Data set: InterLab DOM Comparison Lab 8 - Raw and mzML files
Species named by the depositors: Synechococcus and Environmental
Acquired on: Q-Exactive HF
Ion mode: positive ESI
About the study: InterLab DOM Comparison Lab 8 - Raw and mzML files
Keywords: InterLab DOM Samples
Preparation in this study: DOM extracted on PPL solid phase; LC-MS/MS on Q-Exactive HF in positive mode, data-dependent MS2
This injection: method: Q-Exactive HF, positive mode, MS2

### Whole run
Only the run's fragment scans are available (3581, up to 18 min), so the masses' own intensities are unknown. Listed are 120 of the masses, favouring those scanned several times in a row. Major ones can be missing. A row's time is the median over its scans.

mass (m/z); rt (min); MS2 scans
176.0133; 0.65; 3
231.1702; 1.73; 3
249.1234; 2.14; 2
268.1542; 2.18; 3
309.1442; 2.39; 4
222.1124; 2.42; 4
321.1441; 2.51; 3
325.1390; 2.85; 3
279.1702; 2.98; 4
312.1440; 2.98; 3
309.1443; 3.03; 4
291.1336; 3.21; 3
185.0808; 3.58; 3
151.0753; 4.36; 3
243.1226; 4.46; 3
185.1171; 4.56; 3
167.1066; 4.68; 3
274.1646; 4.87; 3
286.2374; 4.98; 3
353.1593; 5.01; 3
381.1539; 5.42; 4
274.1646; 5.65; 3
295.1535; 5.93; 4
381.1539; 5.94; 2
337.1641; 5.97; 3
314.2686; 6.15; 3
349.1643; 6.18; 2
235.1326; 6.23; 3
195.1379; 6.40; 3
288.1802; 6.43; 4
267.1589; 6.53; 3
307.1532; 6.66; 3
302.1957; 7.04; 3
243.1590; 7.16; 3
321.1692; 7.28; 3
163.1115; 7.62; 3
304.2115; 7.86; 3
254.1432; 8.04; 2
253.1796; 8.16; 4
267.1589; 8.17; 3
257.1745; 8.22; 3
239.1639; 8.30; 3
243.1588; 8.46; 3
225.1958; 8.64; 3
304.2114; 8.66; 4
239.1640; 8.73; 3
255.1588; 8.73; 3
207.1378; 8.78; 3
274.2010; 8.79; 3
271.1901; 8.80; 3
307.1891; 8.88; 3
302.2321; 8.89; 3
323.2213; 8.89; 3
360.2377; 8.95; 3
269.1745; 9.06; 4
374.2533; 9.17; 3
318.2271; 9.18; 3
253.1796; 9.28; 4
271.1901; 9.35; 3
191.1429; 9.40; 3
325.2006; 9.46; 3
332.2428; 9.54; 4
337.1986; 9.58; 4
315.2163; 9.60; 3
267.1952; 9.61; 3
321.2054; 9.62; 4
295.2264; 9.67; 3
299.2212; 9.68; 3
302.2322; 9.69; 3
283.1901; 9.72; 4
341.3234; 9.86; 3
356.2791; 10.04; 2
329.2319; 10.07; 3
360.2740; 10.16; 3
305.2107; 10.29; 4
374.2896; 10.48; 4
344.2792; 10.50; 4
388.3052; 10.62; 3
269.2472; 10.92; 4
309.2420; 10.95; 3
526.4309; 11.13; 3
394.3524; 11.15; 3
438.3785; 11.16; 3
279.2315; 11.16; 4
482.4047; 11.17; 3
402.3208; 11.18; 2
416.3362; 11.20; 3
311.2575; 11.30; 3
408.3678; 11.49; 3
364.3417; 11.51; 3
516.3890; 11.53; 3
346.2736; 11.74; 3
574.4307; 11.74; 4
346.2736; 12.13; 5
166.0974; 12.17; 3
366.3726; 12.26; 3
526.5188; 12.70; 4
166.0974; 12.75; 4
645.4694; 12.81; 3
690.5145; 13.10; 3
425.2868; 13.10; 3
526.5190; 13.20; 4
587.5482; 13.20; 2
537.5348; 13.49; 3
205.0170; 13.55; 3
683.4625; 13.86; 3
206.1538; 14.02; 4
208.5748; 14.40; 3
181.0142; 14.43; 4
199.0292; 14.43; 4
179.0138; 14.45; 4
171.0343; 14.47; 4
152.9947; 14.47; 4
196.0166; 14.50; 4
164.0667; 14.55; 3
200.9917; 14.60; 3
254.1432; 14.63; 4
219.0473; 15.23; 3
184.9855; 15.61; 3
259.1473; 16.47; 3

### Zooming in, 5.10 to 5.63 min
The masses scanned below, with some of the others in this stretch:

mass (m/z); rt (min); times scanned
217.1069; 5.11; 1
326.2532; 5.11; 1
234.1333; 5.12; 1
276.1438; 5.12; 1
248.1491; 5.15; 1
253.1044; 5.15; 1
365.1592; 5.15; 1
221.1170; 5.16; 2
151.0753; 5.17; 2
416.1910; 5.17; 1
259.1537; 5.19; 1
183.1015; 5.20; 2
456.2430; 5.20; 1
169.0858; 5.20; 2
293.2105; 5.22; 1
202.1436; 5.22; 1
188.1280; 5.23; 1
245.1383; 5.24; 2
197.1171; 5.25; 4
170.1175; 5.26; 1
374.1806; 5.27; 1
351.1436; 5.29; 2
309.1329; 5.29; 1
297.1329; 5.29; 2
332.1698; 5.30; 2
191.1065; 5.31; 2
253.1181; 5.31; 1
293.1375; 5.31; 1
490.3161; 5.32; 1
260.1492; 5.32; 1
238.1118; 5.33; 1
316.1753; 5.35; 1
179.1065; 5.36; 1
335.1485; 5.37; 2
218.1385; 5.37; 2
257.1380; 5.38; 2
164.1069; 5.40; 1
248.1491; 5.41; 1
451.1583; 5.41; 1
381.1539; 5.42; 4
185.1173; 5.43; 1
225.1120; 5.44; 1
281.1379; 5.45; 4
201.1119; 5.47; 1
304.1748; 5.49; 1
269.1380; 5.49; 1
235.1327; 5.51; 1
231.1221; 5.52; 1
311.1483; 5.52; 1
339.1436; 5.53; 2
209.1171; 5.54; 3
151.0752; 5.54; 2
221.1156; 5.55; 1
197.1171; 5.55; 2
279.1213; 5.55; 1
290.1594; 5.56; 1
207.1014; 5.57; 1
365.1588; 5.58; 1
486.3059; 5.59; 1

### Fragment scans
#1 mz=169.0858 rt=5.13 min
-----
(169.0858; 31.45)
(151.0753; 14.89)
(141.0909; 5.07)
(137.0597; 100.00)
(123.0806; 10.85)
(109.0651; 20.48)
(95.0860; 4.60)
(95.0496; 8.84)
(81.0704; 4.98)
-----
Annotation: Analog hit: Vanylglycol | COc1cc(C(O)CO)ccc1O | [M+H-H2O]+ | delta +2.0157 | +H2. Ion formula C9H13O3+. Suggests two more hydrogens (a reduced form). The formula is firmer than the structure.

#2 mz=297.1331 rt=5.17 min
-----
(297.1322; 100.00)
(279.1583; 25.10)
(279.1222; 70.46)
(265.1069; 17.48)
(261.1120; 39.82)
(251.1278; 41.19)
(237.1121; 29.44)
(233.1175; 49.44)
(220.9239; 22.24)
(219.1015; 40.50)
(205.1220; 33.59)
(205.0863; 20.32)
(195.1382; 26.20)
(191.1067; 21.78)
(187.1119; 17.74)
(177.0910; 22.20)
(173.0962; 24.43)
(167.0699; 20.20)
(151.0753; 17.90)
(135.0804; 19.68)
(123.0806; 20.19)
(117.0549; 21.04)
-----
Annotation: C15H21O6+; most likely C15H20O6 as [M+H]+. No structure assigned. Confidence 0.94.

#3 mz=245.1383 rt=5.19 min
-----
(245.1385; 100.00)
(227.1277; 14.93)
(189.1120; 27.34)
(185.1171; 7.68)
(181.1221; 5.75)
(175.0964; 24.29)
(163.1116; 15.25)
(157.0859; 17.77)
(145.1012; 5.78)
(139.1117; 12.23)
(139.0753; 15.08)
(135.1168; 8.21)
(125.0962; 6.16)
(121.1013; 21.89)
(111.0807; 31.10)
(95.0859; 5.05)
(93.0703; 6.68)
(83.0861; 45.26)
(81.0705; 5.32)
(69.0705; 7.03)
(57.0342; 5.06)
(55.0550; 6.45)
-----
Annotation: C12H21O5+; most likely C12H20O5 as [M+H]+. No structure assigned. Confidence 0.83.

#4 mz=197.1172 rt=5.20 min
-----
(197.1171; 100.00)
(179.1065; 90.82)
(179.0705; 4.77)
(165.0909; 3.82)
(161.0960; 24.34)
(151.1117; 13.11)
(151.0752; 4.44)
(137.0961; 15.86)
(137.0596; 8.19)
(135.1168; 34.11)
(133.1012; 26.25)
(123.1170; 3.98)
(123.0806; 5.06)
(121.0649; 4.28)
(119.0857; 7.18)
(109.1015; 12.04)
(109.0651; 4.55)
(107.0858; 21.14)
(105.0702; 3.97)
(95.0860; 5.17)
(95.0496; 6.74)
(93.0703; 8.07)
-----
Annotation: [M+H]+ of Loliolide (C11H16O3); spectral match. C1=C2C(C)(C)CC(O)CC2(C)OC1=O. (Organoheterocyclic compounds > Benzofurans)

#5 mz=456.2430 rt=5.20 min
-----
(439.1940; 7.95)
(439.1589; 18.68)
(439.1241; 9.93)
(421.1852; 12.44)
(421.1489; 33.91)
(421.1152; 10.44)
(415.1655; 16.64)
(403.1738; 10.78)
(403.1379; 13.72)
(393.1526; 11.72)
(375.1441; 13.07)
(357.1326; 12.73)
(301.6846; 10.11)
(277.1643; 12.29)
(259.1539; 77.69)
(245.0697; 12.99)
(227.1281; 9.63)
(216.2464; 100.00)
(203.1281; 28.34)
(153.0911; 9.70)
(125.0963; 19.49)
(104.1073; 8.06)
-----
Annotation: Ion formula probably C19H38NO11+. This scan alone may not settle the call. Much of the strong signal is not assigned to this ion.

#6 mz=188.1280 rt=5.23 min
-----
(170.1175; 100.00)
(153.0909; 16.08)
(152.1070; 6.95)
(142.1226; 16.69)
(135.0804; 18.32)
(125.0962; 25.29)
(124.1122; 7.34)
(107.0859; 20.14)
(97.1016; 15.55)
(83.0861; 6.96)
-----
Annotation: C9H18NO3+; most likely C9H17NO3 as [M+H]+. No structure assigned. Confidence 0.98. Class: Fatty Acyls.
Possible structures for C9H17NO3 [M+H]+ (probability):
- 0.35 9-amino-9-oxononanoic acid, NC(=O)CCCCCCCC(=O)O
- 0.07 8-amino-7-oxononanoic acid, CC(N)C(=O)CCCCCC(=O)O
- 0.05 8-amino-2-methyl-8-oxooctanoic acid, CC(CCCCCC(N)=O)C(=O)O
- 0.53 none of these

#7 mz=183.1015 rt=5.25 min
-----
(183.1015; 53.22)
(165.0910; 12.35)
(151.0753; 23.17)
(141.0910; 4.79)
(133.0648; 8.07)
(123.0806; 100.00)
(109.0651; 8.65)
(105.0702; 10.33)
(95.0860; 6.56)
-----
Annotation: Composition C10H15O3+; not identified further. Confidence 1.00.

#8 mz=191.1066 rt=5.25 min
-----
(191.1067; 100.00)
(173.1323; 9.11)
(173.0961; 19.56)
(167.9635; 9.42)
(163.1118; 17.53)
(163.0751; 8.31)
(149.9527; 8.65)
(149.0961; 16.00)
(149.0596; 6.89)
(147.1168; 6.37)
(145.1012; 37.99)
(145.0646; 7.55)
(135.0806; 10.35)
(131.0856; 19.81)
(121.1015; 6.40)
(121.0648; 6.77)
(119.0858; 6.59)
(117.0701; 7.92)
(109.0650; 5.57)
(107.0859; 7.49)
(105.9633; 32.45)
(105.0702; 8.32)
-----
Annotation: Composition C12H15O2+; not identified further. Confidence 1.00.

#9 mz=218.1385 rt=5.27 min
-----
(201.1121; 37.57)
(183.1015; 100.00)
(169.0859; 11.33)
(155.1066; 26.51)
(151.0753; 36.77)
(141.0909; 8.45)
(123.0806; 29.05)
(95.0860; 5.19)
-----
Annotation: Composition C10H20NO4+; not identified further. Confidence 1.00.

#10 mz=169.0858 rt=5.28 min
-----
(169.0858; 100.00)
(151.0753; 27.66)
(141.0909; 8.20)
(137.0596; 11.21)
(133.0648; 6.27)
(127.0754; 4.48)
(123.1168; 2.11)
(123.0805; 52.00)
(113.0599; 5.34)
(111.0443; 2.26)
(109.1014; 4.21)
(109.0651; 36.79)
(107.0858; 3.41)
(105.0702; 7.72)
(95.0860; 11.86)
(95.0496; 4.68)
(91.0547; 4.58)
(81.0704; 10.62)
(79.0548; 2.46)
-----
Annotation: Composition C9H13O3+; not identified further. Confidence 1.00.
Possible structures for C9H12O3 [M+H]+ (probability):
- 0.05 3-methyl-2-(3-oxobutyl)-2H-furan-5-one, CC(=O)CCC1OC(=O)C=C1C
- 0.04 Epoxyoxophorone, CC1(C)CC(=O)C2OC2(C)C1=O
- 0.03 2-(3-oxobutyl)cyclopentane-1,3-dione, CC(=O)CCC1C(=O)CCC1=O
- 0.03 CC(=O)CCC1=C(C)COC1=O (in silico)
- 0.85 none of these

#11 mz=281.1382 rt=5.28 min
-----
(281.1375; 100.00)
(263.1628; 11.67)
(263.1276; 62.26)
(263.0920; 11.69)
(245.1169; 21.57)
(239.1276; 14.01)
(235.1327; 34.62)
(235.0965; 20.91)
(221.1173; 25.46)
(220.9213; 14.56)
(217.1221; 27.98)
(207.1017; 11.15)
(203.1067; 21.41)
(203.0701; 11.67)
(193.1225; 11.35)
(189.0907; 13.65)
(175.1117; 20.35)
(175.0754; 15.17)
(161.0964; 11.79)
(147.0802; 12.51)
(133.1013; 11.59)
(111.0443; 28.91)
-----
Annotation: C15H21O5+; most likely C15H20O5 as [M+H]+. No structure assigned. Confidence 0.91.

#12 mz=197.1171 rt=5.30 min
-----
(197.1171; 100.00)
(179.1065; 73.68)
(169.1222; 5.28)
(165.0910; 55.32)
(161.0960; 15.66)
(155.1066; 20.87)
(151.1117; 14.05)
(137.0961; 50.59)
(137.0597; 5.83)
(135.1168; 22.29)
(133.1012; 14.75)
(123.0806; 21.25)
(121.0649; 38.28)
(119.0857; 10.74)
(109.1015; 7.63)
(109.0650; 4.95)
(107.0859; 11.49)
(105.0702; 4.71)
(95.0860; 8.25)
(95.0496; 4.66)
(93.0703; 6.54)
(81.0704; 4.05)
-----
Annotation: Composition C11H17O3+; not identified further. Confidence 1.00.

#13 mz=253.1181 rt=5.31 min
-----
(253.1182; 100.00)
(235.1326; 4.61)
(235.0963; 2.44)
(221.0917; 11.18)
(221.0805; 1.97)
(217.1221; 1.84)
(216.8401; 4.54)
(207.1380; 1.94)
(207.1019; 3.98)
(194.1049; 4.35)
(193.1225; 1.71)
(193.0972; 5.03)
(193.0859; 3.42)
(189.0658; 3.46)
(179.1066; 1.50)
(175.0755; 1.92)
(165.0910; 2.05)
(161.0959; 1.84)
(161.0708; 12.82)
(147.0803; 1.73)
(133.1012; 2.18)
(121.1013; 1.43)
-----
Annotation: Losses from the precursor: CH4O to 221.0917, C2H4O2 to 193.0972. Ion formula probably C12H17N2O4+. Confidence 0.80.

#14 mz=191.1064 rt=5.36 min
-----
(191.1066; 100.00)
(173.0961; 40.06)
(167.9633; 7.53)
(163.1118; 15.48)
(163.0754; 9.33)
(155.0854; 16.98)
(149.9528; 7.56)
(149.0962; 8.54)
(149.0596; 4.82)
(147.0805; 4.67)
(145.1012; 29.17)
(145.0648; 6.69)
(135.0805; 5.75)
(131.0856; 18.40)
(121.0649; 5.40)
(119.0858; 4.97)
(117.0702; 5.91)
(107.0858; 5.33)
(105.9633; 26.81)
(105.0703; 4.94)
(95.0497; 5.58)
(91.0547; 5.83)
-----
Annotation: Composition C12H15O2+; not identified further. Confidence 1.00.

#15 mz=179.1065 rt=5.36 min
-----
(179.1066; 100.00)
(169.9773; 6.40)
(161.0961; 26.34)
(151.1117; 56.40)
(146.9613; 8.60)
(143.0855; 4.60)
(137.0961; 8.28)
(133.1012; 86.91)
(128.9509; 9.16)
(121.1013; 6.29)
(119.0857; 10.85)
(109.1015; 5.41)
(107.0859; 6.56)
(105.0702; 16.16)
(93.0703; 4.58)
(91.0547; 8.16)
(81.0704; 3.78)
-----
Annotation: Composition C11H15O2+; not identified further. Confidence 1.00.

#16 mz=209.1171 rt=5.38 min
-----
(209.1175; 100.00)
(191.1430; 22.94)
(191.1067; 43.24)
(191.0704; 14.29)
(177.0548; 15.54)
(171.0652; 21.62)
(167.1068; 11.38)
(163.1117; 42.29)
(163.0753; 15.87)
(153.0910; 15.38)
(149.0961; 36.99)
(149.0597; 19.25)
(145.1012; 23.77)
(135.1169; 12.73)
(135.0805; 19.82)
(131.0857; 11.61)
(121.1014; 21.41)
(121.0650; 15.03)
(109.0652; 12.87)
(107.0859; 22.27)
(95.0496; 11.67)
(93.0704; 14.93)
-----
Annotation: Composition C12H17O3+; not identified further. Confidence 1.00.

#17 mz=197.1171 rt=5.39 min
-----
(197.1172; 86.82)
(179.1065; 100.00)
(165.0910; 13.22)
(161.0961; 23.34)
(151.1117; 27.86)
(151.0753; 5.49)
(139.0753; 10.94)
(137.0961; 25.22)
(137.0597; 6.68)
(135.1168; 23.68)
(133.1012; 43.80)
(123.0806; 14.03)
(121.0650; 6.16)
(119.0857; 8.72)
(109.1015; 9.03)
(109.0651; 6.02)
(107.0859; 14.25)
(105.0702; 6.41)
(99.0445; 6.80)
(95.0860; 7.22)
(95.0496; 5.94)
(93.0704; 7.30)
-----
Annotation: Composition C11H17O3+; not identified further. Confidence 1.00.

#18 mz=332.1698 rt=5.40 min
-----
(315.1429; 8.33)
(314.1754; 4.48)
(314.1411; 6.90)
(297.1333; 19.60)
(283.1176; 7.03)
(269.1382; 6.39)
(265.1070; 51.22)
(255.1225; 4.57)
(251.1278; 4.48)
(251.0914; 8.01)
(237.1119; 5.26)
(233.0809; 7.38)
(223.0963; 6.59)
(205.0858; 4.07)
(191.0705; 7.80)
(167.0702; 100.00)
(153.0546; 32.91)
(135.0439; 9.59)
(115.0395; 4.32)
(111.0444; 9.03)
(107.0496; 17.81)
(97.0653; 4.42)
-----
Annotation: C15H26NO7+; most likely C15H22O7 as [M+NH4]+. No structure assigned. Confidence 0.97.

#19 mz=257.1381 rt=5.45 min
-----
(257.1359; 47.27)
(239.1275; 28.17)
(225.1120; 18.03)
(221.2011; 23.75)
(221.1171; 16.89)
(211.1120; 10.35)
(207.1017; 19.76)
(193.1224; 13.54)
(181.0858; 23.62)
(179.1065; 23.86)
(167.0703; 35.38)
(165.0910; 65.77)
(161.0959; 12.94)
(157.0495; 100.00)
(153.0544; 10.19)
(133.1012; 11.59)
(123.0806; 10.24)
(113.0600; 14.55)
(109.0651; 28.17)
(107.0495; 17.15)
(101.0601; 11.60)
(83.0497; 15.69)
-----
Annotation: Composition C13H21O5+; not identified further. Confidence 0.99.

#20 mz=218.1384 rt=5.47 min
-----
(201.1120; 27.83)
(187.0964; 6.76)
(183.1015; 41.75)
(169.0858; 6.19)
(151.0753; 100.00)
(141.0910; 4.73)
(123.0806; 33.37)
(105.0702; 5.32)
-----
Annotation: Composition C10H20NO4+; not identified further. Confidence 1.00.

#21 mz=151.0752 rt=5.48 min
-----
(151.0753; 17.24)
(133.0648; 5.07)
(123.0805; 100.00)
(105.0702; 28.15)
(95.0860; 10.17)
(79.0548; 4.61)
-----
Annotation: Composition C9H11O2+; not identified further. Confidence 1.00.

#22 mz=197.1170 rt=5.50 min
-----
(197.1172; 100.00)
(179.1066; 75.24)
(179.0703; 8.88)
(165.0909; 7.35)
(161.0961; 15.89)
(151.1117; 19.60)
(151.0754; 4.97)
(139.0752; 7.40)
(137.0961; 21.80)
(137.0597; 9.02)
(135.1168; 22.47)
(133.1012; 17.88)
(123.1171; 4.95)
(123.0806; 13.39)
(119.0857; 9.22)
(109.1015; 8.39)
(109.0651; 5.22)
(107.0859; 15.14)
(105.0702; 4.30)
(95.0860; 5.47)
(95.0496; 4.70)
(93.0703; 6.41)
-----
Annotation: C11H17O3+; most likely C11H16O3 as [M+H]+. No structure assigned. Confidence 0.88.
Possible structures for C11H16O3 [M+H]+ (probability):
- 0.24 Loliolide, CC1(C)CC(O)CC2(C)OC(=O)C=C12
- 0.76 none of these

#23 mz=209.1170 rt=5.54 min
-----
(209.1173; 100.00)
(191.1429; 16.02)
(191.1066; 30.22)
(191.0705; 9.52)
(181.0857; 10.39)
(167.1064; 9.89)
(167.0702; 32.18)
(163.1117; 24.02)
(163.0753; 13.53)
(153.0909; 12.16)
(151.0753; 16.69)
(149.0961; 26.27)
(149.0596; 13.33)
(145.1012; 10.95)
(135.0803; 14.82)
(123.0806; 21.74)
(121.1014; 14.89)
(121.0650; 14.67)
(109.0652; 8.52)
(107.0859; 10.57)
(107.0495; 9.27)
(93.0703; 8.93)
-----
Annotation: Composition C12H17O3+; not identified further. Confidence 1.00.

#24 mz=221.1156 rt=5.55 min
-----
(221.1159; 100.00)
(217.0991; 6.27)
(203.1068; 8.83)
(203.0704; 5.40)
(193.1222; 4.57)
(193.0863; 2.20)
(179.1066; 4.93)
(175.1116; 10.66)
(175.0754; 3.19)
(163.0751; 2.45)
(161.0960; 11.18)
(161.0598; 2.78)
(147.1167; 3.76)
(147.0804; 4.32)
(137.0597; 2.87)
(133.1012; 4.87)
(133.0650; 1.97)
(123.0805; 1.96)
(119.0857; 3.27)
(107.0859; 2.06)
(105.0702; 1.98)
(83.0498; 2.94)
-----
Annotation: Losses from the precursor: H2O to 203.1068, C2H2O to 179.1066, CH2O2 to 175.1116, C2H4O2 to 161.0960. By mass alone: 161.0960 C11H13O+, 147.1167 C11H15+, 133.1012 C10H13+, 119.0857 C9H11+, 83.0498 C5H7O+.

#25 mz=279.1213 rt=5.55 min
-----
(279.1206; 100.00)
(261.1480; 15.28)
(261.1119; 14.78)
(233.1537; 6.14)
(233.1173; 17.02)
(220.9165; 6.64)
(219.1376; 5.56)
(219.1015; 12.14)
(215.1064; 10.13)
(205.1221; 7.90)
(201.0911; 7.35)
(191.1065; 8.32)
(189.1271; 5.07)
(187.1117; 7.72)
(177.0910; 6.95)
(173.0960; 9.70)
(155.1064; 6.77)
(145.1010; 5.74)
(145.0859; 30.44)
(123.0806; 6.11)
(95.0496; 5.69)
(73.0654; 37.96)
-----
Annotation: Losses from the precursor: H2O to 261.1119, CH2O2 to 233.1173, C2H4O2 to 219.1015, CH2O2 + H2O to 215.1064. By mass alone: 155.1064 C9H15O2+, 145.1010 C11H13+, 145.0859 C7H13O3+, 123.0806 C8H11O+, 73.0654 C4H9O+. Ranked ion formulas (unconfirmed): C10H20ClN4O3+, score 0.13. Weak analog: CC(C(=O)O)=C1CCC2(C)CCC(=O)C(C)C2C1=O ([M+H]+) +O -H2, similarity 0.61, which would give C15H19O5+.

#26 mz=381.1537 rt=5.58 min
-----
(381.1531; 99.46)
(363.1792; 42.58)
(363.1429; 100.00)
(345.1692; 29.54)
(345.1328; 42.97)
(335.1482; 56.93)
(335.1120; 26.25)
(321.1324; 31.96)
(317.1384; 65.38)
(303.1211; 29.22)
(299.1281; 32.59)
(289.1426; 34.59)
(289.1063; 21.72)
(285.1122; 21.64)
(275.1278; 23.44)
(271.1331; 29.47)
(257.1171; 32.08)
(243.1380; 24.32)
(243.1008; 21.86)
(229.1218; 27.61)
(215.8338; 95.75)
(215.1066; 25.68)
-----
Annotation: Losses from the precursor: 2 H2O to 345.1328, CH2O2 to 335.1482, C2H4O2 to 321.1324, CH2O2 + H2O to 317.1384. C19H25O8+; most likely C19H24O8 as [M+H]+. No structure assigned. Confidence 0.93.

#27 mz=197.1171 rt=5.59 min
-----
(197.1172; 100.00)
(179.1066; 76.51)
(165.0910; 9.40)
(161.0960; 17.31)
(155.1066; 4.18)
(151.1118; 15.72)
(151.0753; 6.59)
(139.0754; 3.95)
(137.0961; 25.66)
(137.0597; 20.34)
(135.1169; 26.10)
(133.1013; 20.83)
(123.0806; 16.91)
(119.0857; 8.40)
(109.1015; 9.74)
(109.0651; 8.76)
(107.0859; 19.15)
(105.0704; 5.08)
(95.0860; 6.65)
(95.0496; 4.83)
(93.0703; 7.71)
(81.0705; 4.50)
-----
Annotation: Losses from the precursor: H2O to 179.1066, 2 H2O to 161.0960, C2H4O2 to 137.0961, CH2O2 + H2O to 133.1013. [M+H]+ of C11H16O3; probably Loliolide, CC1(C)CC(O)CC2(C)OC(=O)C=C12 or a near isomer. Confidence 0.78. Class: Benzofurans.
Possible structures for C11H16O3 [M+H]+ (probability):
- 0.48 Loliolide, CC1(C)CC(O)CC2(C)OC(=O)C=C12
- 0.52 none of these

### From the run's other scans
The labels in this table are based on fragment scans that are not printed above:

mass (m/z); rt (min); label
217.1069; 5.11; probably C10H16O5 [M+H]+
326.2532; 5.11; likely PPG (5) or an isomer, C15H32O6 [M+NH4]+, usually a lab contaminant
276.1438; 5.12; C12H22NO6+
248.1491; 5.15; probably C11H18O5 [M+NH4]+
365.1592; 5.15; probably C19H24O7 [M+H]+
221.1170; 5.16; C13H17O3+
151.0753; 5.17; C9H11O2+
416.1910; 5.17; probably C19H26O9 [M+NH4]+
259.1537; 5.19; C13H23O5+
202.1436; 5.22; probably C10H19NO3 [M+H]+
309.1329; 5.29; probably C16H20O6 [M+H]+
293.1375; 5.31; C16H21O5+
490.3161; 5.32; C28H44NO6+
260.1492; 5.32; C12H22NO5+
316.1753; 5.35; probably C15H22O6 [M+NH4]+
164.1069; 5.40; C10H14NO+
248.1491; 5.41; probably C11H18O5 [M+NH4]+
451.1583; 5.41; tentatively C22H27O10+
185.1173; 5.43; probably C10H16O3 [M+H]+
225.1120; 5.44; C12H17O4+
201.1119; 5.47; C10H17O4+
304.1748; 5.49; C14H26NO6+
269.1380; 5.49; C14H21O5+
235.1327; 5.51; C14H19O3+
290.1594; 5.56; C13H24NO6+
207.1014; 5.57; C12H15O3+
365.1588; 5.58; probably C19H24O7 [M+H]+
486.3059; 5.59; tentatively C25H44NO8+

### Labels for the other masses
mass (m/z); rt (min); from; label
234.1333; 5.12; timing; probably [M+NH4]+ of the molecule that gives 217.1069 (C10H16O5)
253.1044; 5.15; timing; probably [M+Na]+ of the molecule that gives 248.1491 (C11H18O5)
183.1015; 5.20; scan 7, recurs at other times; C10H15O3+ (perhaps background, or a peak's tail)
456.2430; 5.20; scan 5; tentatively C19H38NO11+ (the spectrum may be mixed)
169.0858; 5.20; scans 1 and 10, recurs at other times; C9H13O3+ (perhaps background, or a peak's tail)
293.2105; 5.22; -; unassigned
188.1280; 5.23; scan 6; probably C9H17NO3 [M+H]+
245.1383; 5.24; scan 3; probably C12H20O5 [M+H]+
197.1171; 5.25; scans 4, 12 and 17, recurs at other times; putatively Loliolide, C11H16O3 [M+H]+ (perhaps background, or a peak's tail)
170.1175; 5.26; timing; probably [M+H-H2O]+ of the molecule that gives 188.1280 (C9H17NO3)
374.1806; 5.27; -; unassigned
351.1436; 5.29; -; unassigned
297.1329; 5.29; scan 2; probably C15H20O6 [M+H]+
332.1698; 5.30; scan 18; probably C15H22O7 [M+NH4]+
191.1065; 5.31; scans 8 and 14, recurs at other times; C12H15O2+ (perhaps background, or a peak's tail)
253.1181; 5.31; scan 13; tentatively C12H17N2O4+
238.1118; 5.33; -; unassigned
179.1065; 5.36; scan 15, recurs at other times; C11H15O2+ (perhaps background, or a peak's tail)
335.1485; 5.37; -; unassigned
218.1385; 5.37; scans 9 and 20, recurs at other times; C10H20NO4+ (perhaps background, or a peak's tail)
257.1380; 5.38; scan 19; C13H21O5+
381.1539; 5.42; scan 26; probably C19H24O8 [M+H]+
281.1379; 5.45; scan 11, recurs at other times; probably C15H20O5 [M+H]+ (perhaps background, or a peak's tail)
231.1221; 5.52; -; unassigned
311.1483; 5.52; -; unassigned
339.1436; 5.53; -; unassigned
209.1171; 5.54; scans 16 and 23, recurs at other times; C12H17O3+ (perhaps background, or a peak's tail)
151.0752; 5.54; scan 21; C9H11O2+
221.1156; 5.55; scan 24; unassigned
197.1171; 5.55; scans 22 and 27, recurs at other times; likely Loliolide or an isomer, C11H16O3 [M+H]+ (perhaps background, or a peak's tail)
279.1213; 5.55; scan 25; unassigned

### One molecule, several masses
- At 5.11 min, 2 masses probably come from one molecule, C10H16O5: 217.1069 [M+H]+ and 234.1333 [M+NH4]+.
- At 5.15 min, 2 masses probably come from one molecule, C11H18O5: 248.1491 [M+NH4]+ and 253.1044 [M+Na]+.
- At 5.23 min, 2 masses probably come from one molecule, C9H17NO3: 188.1280 [M+H]+ and 170.1175 [M+H-H2O]+.